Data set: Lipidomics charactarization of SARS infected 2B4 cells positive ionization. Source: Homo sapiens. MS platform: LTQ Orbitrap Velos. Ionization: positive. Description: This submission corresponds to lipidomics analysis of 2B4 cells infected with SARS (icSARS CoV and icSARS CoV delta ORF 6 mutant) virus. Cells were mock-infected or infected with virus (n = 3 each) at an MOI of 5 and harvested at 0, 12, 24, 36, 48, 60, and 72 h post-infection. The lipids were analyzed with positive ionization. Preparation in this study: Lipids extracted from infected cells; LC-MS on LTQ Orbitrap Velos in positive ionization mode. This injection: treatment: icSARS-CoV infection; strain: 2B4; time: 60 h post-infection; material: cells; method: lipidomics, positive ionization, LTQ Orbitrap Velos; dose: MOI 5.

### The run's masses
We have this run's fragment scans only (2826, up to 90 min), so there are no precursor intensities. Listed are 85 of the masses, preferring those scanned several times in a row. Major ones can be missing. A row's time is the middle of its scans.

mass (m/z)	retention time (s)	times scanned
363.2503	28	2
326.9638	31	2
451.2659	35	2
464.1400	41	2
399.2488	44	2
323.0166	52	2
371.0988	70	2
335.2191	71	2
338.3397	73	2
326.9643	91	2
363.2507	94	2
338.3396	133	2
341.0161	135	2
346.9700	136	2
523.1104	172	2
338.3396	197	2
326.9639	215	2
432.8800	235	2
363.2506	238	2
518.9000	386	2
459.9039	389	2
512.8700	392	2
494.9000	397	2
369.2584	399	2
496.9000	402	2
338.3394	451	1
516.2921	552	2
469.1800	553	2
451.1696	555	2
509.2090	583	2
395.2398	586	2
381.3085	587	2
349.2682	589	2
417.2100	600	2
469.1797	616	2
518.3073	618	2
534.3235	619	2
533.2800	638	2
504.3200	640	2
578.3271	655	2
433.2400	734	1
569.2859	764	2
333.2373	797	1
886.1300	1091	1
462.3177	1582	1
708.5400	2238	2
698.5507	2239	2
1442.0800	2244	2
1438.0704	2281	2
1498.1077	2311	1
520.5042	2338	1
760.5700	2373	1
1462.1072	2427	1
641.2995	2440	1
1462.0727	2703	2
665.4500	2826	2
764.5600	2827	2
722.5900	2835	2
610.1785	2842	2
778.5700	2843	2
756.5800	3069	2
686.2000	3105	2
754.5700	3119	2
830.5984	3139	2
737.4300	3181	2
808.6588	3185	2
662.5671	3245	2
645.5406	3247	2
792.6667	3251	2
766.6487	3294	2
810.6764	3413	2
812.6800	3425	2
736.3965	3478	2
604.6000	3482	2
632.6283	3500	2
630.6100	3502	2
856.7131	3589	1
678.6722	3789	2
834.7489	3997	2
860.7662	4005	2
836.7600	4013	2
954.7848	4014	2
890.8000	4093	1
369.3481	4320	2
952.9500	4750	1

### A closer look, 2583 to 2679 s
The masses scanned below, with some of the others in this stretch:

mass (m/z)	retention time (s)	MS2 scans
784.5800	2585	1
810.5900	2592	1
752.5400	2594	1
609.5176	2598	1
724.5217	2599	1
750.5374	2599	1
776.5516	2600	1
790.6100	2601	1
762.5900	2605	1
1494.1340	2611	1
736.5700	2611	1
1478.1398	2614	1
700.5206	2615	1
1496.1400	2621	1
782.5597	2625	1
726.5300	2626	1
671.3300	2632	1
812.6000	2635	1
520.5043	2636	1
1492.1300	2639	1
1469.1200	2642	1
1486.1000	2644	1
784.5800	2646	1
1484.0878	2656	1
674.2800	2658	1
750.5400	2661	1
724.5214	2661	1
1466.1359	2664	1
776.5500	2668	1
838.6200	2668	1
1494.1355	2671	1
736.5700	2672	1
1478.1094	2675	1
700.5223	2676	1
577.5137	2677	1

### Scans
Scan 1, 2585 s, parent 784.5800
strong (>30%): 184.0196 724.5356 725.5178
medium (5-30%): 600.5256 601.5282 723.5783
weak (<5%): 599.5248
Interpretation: Tentatively the lipid PC 36:3 (C44H82NO8P, [M+H]+).

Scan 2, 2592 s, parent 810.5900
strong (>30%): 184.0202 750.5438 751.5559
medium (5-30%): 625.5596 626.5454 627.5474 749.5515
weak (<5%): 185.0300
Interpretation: Best ion formula, uncertain: C46H85NO8P+. A better scan would help confirm this.
Assigned peaks:
- 749.5515 C44H78O7P+ (C2H7NO lost)
- 750.5438 C43H77NO7P+ (C3H8O lost)
- 751.5559 C44H80O7P+ (C2H5NO lost)

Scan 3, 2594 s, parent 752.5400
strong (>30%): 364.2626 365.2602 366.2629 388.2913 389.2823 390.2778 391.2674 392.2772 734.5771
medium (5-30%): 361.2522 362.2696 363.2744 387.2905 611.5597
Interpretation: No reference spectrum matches. Ranked ion formulas (unconfirmed): C39H79NO10P+, score 0.18.

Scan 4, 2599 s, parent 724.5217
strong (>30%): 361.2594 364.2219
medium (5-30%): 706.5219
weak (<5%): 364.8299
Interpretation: Composition C41H75NO7P+; not identified further. A better scan would help confirm this.
Assigned peaks:
- 706.5219 C41H73NO6P+ (H2O lost)

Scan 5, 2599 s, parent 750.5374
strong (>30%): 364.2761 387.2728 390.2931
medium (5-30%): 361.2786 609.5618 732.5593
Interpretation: Best ion formula, uncertain: C43H77NO7P+.
Assigned peaks:
- 609.5618 C42H73O2+ (CH4NO5P lost)

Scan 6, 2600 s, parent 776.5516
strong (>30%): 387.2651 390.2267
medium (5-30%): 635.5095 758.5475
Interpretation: Best ion formula, uncertain: C45H79NO7P+. A better scan would help confirm this.

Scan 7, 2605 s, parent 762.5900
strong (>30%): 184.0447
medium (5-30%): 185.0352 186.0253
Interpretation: Best ion formula, uncertain: C42H85NO8P+. A better scan would help confirm this.

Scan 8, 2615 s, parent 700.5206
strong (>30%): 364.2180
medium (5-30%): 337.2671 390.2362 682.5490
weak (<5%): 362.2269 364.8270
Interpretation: Best ion formula, uncertain: C39H75NO7P+. A better scan would help confirm this.
Assigned peaks:
- 390.2362 C19H37NO5P+

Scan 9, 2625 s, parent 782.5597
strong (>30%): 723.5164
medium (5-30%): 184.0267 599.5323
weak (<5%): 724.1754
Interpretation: Likely the lipid PC 34:1 (C42H82NO8P, [M+Na]+). A better scan would help confirm this.

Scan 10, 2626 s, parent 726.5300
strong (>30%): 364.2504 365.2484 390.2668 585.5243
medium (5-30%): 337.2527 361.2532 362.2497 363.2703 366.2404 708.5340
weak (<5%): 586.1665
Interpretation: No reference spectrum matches. Ranked ion formulas (unconfirmed): C39H78NNaO7P+, score 0.15.

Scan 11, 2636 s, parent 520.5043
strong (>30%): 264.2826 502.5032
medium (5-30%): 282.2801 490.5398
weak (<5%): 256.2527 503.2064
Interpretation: Composition C34H66NO2+; not identified further. A better scan would help confirm this.

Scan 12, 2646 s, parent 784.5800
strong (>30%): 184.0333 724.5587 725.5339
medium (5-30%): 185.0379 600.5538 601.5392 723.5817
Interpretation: Best ion formula, uncertain: C44H83NO8P+. A better scan would help confirm this.
Assigned peaks:
- 724.5587 C42H79NO6P+ (C2H4O2 lost)

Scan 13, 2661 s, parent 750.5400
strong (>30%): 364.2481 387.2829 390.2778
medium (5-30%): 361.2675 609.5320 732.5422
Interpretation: Best ion formula, uncertain: C43H77NO7P+. Likely class: Glycerophospholipids. A better scan would help confirm this.
Assigned peaks:
- 364.2481 C21H34NO4+
- 609.5320 C38H74O3P+ (C5H3NO4 lost)

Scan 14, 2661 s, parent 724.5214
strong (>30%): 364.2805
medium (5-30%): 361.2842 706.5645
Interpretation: Best ion formula, uncertain: C41H75NO7P+. A better scan would help confirm this.

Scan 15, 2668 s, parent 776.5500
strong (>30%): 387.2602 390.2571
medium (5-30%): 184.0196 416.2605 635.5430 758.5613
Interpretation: Best ion formula, uncertain: C45H79NO7P+. A better scan would help confirm this.
Assigned peaks:
- 635.5430 C43H71O3+ (C2H8NO4P lost)

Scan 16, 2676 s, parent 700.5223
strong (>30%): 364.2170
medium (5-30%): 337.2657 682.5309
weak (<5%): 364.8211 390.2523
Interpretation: Tentatively the lipid PE 34:1 (C39H76NO8P, [M+H-H2O]+). A better scan would help confirm this.

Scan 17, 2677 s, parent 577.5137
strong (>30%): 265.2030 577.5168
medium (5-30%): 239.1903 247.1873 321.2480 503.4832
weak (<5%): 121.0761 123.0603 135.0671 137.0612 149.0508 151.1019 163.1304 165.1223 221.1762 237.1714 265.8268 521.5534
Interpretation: Composition C37H69O4+; not identified further. A better scan would help confirm this.

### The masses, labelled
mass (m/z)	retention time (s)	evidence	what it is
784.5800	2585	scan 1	tentatively PC 36:3, C44H82NO8P [M+H]+
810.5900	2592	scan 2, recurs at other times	tentatively C46H85NO8P+ (perhaps background, or a peak's tail)
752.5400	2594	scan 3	not assigned
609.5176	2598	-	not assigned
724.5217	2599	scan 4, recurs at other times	probably C41H75NO7P+ (perhaps background, or a peak's tail)
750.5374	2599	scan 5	tentatively C43H77NO7P+
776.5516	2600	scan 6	tentatively C45H79NO7P+
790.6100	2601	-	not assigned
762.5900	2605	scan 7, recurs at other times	tentatively C42H85NO8P+ (perhaps background, or a peak's tail)
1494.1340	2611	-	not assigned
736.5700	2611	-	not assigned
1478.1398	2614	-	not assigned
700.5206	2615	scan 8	tentatively C39H75NO7P+
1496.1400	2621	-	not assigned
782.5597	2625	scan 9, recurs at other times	likely PC 34:1, C42H82NO8P [M+Na]+ (perhaps background, or a peak's tail)
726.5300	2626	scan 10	not assigned
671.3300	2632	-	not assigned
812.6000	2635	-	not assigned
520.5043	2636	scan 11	probably C34H66NO2+
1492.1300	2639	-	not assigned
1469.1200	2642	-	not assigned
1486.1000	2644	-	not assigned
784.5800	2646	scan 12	tentatively C44H83NO8P+
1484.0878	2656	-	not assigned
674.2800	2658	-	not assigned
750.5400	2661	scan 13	tentatively C43H77NO7P+
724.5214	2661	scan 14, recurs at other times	tentatively C41H75NO7P+ (perhaps background, or a peak's tail)
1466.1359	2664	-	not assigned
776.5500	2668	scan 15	tentatively C45H79NO7P+
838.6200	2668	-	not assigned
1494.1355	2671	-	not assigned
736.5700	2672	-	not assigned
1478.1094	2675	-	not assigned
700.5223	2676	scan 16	tentatively PE 34:1, C39H76NO8P [M+H-H2O]+
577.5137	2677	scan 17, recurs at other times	probably C37H69O4+ (perhaps background, or a peak's tail)